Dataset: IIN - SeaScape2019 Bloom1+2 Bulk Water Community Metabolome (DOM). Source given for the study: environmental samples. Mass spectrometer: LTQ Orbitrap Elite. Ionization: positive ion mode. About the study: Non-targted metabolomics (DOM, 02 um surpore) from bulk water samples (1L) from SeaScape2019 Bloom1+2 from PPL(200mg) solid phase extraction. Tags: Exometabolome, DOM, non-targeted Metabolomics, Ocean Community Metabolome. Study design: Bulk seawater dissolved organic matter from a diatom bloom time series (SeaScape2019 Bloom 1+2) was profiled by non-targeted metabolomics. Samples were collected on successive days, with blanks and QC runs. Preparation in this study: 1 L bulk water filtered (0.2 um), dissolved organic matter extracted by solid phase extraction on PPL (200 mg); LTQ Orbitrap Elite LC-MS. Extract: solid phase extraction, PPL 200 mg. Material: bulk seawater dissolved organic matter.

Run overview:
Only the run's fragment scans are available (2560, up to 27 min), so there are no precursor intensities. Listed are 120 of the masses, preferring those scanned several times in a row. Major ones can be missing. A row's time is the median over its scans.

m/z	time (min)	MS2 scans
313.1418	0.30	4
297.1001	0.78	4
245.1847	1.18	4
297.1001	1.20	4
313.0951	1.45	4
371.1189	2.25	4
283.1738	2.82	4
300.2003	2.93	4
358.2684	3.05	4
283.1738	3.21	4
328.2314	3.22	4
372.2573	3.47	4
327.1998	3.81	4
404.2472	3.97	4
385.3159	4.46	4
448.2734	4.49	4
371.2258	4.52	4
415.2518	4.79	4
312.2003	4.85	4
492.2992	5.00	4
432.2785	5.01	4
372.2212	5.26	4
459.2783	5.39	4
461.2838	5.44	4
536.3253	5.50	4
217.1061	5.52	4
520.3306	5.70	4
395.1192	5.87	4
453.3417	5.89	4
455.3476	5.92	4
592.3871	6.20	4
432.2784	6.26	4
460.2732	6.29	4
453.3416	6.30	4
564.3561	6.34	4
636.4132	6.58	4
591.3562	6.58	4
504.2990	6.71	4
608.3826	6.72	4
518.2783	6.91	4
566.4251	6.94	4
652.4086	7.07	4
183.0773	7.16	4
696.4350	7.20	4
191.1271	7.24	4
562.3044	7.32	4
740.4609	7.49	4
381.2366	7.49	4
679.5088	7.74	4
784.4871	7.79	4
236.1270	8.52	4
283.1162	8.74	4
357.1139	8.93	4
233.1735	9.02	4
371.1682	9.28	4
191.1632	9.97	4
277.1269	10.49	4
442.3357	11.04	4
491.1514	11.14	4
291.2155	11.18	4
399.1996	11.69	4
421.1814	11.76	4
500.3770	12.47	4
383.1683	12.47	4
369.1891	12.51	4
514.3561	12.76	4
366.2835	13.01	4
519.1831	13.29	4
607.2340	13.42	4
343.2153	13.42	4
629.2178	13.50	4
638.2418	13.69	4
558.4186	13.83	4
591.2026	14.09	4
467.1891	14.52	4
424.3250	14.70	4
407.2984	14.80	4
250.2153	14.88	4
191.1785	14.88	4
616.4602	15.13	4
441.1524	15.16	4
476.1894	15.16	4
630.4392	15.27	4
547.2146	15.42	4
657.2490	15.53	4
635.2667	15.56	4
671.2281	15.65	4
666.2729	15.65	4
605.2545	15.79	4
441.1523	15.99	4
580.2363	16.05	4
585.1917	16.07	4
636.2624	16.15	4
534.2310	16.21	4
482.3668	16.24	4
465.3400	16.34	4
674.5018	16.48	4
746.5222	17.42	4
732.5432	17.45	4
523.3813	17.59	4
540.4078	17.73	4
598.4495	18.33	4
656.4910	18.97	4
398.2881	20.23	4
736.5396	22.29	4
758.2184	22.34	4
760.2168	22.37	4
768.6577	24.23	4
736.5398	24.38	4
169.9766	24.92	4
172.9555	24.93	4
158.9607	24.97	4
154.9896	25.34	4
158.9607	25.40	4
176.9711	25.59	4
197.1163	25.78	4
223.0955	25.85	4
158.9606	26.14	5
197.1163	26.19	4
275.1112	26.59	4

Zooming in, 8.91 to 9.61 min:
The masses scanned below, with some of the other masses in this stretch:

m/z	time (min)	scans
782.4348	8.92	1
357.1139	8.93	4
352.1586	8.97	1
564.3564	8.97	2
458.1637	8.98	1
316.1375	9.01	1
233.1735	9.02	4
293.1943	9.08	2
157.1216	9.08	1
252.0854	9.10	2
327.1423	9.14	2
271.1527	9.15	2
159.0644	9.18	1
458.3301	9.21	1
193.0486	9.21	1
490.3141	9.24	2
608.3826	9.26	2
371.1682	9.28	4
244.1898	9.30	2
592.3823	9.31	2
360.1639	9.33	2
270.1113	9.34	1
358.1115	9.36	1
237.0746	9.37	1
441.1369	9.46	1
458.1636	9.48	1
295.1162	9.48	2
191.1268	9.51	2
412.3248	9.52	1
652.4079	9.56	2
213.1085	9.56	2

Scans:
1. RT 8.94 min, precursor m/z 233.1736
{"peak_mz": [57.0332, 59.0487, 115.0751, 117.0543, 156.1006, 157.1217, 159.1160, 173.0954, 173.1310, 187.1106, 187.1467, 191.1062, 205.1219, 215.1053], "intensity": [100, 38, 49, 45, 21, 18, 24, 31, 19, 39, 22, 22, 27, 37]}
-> Ion formula C12H25O4+; adduct and structure open.

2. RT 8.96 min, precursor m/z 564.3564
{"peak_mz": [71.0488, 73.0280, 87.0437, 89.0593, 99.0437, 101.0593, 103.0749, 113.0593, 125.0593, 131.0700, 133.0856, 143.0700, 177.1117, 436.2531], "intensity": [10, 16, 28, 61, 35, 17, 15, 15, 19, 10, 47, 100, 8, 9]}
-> C24H54NO13+; most likely C24H50O13 as [M+NH4]+. No structure assigned.
Peaks:
  m/z 177.1117 C8H17O4+
  m/z 143.0700 C7H11O3+
  m/z 133.0856 C6H13O3+
  m/z 131.0700 C6H11O3+
  m/z 125.0593 C7H9O2+
  m/z 113.0593 C6H9O2+
  m/z 103.0749 C5H11O2+
  m/z 101.0593 C5H9O2+
  m/z 99.0437 C5H7O2+
  m/z 89.0593 C4H9O2+
  m/z 87.0437 C4H7O2+
  m/z 73.0280 C3H5O2+
  m/z 71.0488 C4H7O+
Ranked candidates for C24H50O13 [M+NH4]+:
  dodecaethylene glycol, OCCOCCOCCOCCOCCOCCOCCOCCOCCOCCOCCOCCO, p=20%
  other, p=80%

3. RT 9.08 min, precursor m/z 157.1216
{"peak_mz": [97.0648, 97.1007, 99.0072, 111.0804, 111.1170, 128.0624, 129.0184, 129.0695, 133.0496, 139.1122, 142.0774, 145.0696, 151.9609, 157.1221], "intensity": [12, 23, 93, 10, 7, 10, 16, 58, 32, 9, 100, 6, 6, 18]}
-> C9H17O2+; most likely C9H16O2 as [M+H]+. No structure assigned.

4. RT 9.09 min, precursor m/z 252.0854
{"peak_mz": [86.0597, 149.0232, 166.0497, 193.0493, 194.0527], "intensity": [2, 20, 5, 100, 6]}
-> Best ion formula, uncertain: C12H14NO5+.
Peaks:
  m/z 193.0493 C10H9O4+
  m/z 166.0497 C8H8NO3+
  m/z 149.0232 C8H5O3+

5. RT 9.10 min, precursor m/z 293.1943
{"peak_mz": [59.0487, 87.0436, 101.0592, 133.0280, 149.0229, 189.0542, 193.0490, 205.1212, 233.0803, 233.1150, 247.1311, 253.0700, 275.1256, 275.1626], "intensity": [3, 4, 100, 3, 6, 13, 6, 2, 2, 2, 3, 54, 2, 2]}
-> C14H29O6+; most likely C14H28O6 as [M+H]+. No structure assigned.
Peaks:
  m/z 101.0592 C5H9O2+

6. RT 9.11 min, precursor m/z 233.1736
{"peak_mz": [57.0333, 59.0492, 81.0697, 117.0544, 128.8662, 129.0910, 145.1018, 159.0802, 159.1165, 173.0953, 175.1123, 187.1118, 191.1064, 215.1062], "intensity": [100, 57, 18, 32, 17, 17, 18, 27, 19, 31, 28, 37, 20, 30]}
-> C12H25O4+; most likely C12H24O4 as [M+H]+. No structure assigned.

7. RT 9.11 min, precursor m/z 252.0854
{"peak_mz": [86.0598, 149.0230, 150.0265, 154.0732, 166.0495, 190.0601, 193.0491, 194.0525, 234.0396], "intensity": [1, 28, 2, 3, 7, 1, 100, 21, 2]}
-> Best ion formula, uncertain: C12H14NO5+.
Peaks:
  m/z 193.0491 C10H9O4+
  m/z 166.0495 C8H8NO3+
  m/z 149.0230 C8H5O3+

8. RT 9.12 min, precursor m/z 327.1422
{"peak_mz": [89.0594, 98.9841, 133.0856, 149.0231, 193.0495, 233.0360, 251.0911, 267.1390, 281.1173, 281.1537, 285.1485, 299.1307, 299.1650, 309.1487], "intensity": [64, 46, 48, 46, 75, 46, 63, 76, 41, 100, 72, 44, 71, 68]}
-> Best ion formula, uncertain: C16H23O7+.

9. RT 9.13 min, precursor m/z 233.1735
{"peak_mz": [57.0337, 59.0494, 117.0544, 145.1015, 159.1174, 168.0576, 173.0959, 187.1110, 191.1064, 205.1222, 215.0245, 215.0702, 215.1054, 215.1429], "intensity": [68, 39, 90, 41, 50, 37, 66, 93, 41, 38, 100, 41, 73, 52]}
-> Best ion formula, uncertain: C12H25O4+.

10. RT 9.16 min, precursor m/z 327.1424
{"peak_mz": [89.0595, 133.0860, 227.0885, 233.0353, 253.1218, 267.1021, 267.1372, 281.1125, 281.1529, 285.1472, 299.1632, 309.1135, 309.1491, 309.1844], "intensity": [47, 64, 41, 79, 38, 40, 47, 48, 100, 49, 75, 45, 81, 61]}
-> Ion formula C16H23O7+; adduct and structure open. This scan alone may not settle the call.

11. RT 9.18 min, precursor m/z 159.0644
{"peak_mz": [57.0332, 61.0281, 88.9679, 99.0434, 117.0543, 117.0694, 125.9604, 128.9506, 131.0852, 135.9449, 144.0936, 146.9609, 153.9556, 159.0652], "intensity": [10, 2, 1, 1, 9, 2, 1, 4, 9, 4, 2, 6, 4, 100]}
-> C7H11O4+; most likely C7H10O4 as [M+H]+. No structure assigned.

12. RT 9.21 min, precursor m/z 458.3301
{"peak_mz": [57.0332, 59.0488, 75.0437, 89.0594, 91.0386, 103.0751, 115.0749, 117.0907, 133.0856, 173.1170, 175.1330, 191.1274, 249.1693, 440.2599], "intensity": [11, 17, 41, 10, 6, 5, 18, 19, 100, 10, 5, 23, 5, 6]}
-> C21H48NO9+; most likely C21H44O9 as [M+NH4]+. No structure assigned.
Peaks:
  m/z 249.1693 C12H25O5+
  m/z 191.1274 C9H19O4+
  m/z 175.1330 C9H19O3+
  m/z 173.1170 C9H17O3+
  m/z 133.0856 C6H13O3+
  m/z 117.0907 C6H13O2+
  m/z 115.0749 C6H11O2+
  m/z 103.0751 C5H11O2+
  m/z 91.0386 C3H7O3+
  m/z 89.0594 C4H9O2+
  m/z 75.0437 C3H7O2+
  m/z 59.0488 C3H7O+
  m/z 57.0332 C3H5O+
Ranked candidates for C21H44O9 [M+NH4]+:
  CC(O)COC(C)COCC(COCC(C)OCC(C)O)OCC(C)OCC(C)O, p=18%
  CC(CO)OCC(C)OCC(C)OCC(C)OCC(C)OCC(C)OCC(O)CO, p=11%
  other, p=71%

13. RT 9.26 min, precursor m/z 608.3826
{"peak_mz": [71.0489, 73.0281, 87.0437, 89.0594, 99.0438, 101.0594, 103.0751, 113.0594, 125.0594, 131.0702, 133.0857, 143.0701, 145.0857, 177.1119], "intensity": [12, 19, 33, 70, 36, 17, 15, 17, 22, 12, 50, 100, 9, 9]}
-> Tentatively HO-PEG13-OH, OCCOCCOCCOCCOCCOCCOCCOCCOCCOCCOCCOCCOCCO or a related isomer (C26H54O14, [M+NH4]+).
Peaks:
  m/z 177.1119 C8H17O4+
  m/z 145.0857 C7H13O3+
  m/z 143.0701 C7H11O3+
  m/z 133.0857 C6H13O3+
  m/z 131.0702 C6H11O3+
  m/z 125.0594 C7H9O2+
  m/z 113.0594 C6H9O2+
  m/z 103.0751 C5H11O2+
  m/z 101.0594 C5H9O2+
  m/z 99.0438 C5H7O2+
  m/z 89.0594 C4H9O2+
  m/z 87.0437 C4H7O2+
  m/z 73.0281 C3H5O2+
  m/z 71.0489 C4H7O+
Ranked candidates for C26H54O14 [M+NH4]+:
  HO-PEG13-OH, OCCOCCOCCOCCOCCOCCOCCOCCOCCOCCOCCOCCOCCO, p=17%
  other, p=83%

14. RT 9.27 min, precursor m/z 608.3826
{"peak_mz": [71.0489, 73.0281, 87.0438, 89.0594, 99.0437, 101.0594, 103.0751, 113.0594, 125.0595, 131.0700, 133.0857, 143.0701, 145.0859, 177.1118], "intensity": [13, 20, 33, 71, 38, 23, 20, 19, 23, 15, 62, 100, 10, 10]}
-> Tentatively HO-PEG13-OH, OCCOCCOCCOCCOCCOCCOCCOCCOCCOCCOCCOCCOCCO or a related isomer (C26H54O14, [M+NH4]+).
Peaks:
  m/z 177.1118 C8H17O4+
  m/z 145.0859 C7H13O3+
  m/z 143.0701 C7H11O3+
  m/z 133.0857 C6H13O3+
  m/z 131.0700 C6H11O3+
  m/z 125.0595 C7H9O2+
  m/z 113.0594 C6H9O2+
  m/z 103.0751 C5H11O2+
  m/z 101.0594 C5H9O2+
  m/z 99.0437 C5H7O2+
  m/z 89.0594 C4H9O2+
  m/z 87.0438 C4H7O2+
  m/z 73.0281 C3H5O2+
  m/z 71.0489 C4H7O+
Ranked candidates for C26H54O14 [M+NH4]+:
  HO-PEG13-OH, OCCOCCOCCOCCOCCOCCOCCOCCOCCOCCOCCOCCOCCO, p=17%
  other, p=83%

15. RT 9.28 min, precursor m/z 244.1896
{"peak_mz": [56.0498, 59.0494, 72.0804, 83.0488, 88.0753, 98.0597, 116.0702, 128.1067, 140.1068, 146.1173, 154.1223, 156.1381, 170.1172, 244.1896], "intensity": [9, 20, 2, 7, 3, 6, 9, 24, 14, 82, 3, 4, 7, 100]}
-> [M+H]+ of C13H25NO3; best candidate, uncertain: CC(C)(O)CON1C(C)(C)CC(=O)CC1(C)C.
Peaks:
  m/z 244.1896 C13H26NO3+ precursor
  m/z 170.1172 C9H16NO2+
  m/z 156.1381 C9H18NO+
  m/z 146.1173 C7H16NO2+
  m/z 140.1068 C8H14NO+
  m/z 128.1067 C7H14NO+
  m/z 116.0702 C5H10NO2+
  m/z 98.0597 C5H8NO+
  m/z 83.0488 C5H7O+
  m/z 59.0494 C3H7O+
  m/z 56.0498 C3H6N+
Ranked candidates for C13H25NO3 [M+H]+:
  CC(C)(O)CON1C(C)(C)CC(=O)CC1(C)C, p=63%
  CC(C)(O)CON1CCC(=O)C(C)(C)C1(C)C, p=7%
  other, p=30%

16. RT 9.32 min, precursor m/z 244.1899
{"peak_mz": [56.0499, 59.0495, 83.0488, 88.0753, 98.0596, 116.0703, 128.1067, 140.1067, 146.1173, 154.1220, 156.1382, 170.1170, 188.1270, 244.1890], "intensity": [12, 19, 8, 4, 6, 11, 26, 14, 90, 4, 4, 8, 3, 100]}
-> [M+H]+ of C13H25NO3; best candidate, uncertain: CC(C)(O)CON1C(C)(C)CC(=O)CC1(C)C.
Peaks:
  m/z 244.1890 C13H26NO3+ precursor
  m/z 170.1170 C9H16NO2+
  m/z 156.1382 C9H18NO+
  m/z 154.1220 C9H16NO+
  m/z 146.1173 C7H16NO2+
  m/z 140.1067 C8H14NO+
  m/z 128.1067 C7H14NO+
  m/z 116.0703 C5H10NO2+
  m/z 98.0596 C5H8NO+
  m/z 83.0488 C5H7O+
  m/z 59.0495 C3H7O+
  m/z 56.0499 C3H6N+
Ranked candidates for C13H25NO3 [M+H]+:
  CC(C)(O)CON1C(C)(C)CC(=O)CC1(C)C, p=63%
  CC(C)(O)CON1CCC(=O)C(C)(C)C1(C)C, p=7%
  other, p=30%

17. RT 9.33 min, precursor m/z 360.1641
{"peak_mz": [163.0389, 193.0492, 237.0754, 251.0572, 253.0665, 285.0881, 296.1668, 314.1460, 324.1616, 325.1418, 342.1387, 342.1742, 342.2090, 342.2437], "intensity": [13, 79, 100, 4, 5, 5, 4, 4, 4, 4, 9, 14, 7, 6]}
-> C16H26NO8+; most likely C16H22O8 as [M+NH4]+. No structure assigned.

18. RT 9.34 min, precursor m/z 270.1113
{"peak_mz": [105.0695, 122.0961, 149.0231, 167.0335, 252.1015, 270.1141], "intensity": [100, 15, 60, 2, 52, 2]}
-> C16H16NO3+; most likely C16H15NO3 as [M+H]+. No structure assigned. Class: Benzene and substituted derivatives.
Peaks:
  m/z 270.1141 C16H16NO3+ precursor
  m/z 252.1015 C16H14NO2+
  m/z 149.0231 C8H5O3+
  m/z 122.0961 C8H12N+
  m/z 105.0695 C8H9+
Ranked candidates for C16H15NO3 [M+H]+:
  N-Phenethyl-phthalamic acid, O=C(O)c1ccccc1C(=O)NCCc1ccccc1, p=48%
  other, p=52%

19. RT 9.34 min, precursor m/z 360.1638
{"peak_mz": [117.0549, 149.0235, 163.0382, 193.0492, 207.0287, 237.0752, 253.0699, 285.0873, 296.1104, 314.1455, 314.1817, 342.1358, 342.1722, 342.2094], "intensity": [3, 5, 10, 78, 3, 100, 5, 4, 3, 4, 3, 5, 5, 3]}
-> C16H26NO8+; most likely C16H22O8 as [M+NH4]+. No structure assigned.

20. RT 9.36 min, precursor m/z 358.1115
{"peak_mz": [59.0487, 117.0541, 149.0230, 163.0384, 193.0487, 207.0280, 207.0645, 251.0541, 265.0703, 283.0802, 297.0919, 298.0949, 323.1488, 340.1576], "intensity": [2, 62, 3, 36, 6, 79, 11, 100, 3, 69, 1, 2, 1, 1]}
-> C15H20NO9+; most likely C15H16O9 as [M+NH4]+. No structure assigned.
Peaks:
  m/z 283.0802 C13H15O7+
  m/z 251.0541 C12H11O6+
  m/z 207.0645 C11H11O4+
  m/z 207.0280 C10H7O5+
  m/z 193.0487 C10H9O4+
  m/z 163.0384 C9H7O3+
  m/z 117.0541 C5H9O3+

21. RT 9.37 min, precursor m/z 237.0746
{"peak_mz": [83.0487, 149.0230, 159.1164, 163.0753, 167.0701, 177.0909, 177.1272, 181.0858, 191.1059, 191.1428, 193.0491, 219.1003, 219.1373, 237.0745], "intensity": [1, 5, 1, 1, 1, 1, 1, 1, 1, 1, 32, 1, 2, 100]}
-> Ion formula C12H13O5+; adduct and structure open.
Peaks:
  m/z 237.0745 C12H13O5+ precursor
  m/z 193.0491 C10H9O4+
  m/z 149.0230 C8H5O3+

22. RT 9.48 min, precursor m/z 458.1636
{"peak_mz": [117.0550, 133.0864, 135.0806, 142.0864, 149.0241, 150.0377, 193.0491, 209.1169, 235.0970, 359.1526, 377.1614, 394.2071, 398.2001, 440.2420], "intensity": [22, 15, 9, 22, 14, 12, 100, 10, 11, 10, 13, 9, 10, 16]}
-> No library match. Formula: undetermined. By mass alone: 135.0806 C9H11O+.

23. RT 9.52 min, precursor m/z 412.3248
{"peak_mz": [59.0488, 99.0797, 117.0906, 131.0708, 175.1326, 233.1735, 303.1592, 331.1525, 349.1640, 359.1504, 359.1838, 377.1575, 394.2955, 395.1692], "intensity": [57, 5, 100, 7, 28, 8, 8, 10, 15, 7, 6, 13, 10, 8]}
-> C20H46NO7+; most likely C20H42O7 as [M+NH4]+. No structure assigned. Class: Organooxygen compounds.
Peaks:
  m/z 175.1326 C9H19O3+
  m/z 131.0708 C6H11O3+
  m/z 117.0906 C6H13O2+
  m/z 99.0797 C6H11O+
  m/z 59.0488 C3H7O+
Ranked candidates for C20H42O7 [M+NH4]+:
  CCOC(C)COC(C)COC(C)COC(C)COC(C)COC(C)CO, p=34%
  CCOCC(C)OCC(C)OCC(C)OCC(C)OCC(C)OCC(C)O, p=19%
  other, p=47%

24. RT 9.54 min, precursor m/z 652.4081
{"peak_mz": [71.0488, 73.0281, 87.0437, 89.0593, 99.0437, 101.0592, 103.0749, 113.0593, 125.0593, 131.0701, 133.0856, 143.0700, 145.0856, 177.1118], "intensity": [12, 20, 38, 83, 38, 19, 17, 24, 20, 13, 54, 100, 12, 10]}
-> Tentatively HO-PEG14-OH, OCCOCCOCCOCCOCCOCCOCCOCCOCCOCCOCCOCCOCCOCCO or a related isomer (C28H58O15, [M+NH4]+).
Peaks:
  m/z 177.1118 C8H17O4+
  m/z 145.0856 C7H13O3+
  m/z 143.0700 C7H11O3+
  m/z 133.0856 C6H13O3+
  m/z 131.0701 C6H11O3+
  m/z 125.0593 C7H9O2+
  m/z 113.0593 C6H9O2+
  m/z 103.0749 C5H11O2+
  m/z 101.0592 C5H9O2+
  m/z 99.0437 C5H7O2+
  m/z 89.0593 C4H9O2+
  m/z 87.0437 C4H7O2+
  m/z 73.0281 C3H5O2+
  m/z 71.0488 C4H7O+

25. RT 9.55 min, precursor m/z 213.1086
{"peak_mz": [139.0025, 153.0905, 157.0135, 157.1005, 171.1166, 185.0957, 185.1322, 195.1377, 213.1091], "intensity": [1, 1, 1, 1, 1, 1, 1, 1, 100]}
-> Ion formula C9H18NaO4+; adduct and structure open. Another ion of the same compound would help confirm this.

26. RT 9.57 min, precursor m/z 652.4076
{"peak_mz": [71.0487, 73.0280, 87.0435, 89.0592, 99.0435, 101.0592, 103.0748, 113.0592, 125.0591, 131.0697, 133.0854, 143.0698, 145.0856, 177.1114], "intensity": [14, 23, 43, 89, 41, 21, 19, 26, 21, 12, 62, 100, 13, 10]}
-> Tentatively HO-PEG14-OH, OCCOCCOCCOCCOCCOCCOCCOCCOCCOCCOCCOCCOCCOCCO or a related isomer (C28H58O15, [M+NH4]+).
Peaks:
  m/z 177.1114 C8H17O4+
  m/z 145.0856 C7H13O3+
  m/z 143.0698 C7H11O3+
  m/z 133.0854 C6H13O3+
  m/z 131.0697 C6H11O3+
  m/z 125.0591 C7H9O2+
  m/z 113.0592 C6H9O2+
  m/z 103.0748 C5H11O2+
  m/z 101.0592 C5H9O2+
  m/z 99.0435 C5H7O2+
  m/z 89.0592 C4H9O2+
  m/z 87.0435 C4H7O2+
  m/z 73.0280 C3H5O2+
  m/z 71.0487 C4H7O+

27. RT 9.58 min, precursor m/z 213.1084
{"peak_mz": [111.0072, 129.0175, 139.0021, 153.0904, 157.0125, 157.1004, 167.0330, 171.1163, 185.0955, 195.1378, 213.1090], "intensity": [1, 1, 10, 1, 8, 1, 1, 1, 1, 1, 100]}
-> Ion formula C9H18NaO4+; adduct and structure open. Another ion of the same compound would help confirm this.

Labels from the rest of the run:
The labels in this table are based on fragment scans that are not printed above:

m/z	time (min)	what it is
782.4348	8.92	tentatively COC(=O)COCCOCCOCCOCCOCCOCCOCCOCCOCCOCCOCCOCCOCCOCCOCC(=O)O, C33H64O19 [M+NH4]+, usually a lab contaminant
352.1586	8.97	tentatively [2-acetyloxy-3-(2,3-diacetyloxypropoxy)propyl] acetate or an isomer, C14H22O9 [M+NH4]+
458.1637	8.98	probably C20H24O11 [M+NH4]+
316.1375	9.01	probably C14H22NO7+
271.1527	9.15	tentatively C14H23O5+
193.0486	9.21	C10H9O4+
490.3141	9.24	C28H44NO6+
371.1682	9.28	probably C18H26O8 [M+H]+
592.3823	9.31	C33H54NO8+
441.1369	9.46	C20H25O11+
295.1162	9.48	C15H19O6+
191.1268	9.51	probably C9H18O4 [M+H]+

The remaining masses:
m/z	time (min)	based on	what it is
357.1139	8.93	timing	probably [M+Na]+ of the molecule that gives 352.1586 (C14H22O9)
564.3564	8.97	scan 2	probably C24H50O13 [M+NH4]+, in a PEG-type series, so probably a contaminant
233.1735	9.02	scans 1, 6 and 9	probably C12H24O4 [M+H]+
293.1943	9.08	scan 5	probably C14H28O6 [M+H]+
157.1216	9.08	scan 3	probably C9H16O2 [M+H]+
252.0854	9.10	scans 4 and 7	tentatively C12H14NO5+
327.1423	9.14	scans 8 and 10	tentatively C16H23O7+
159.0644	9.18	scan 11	probably C7H10O4 [M+H]+
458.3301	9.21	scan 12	probably C21H44O9 [M+NH4]+
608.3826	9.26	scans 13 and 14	tentatively HO-PEG13-OH or an isomer, C26H54O14 [M+NH4]+, usually a lab contaminant
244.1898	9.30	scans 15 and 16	tentatively CC(C)(O)CON1C(C)(C)CC(=O)CC1(C)C, C13H25NO3 [M+H]+, usually a lab contaminant
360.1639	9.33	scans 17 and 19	probably C16H22O8 [M+NH4]+
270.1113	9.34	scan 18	probably C16H15NO3 [M+H]+
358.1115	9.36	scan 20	probably C15H16O9 [M+NH4]+
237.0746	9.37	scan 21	C12H13O5+
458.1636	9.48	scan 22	unassigned
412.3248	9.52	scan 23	probably C20H42O7 [M+NH4]+
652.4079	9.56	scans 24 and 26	tentatively HO-PEG14-OH or an isomer, C28H58O15 [M+NH4]+, usually a lab contaminant
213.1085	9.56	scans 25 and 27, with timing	probably [M+Na]+ of the molecule that gives 191.1268 (C9H18O4)

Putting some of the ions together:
- At 8.97 min, 2 masses probably come from one molecule, tentatively [2-acetyloxy-3-(2,3-diacetyloxypropoxy)propyl] acetate or an isomer (C14H22O9): 352.1586 [M+NH4]+ and 357.1139 [M+Na]+.
- At 9.51 min, 2 masses probably come from one molecule, C9H18O4: 191.1268 [M+H]+ and 213.1085 [M+Na]+.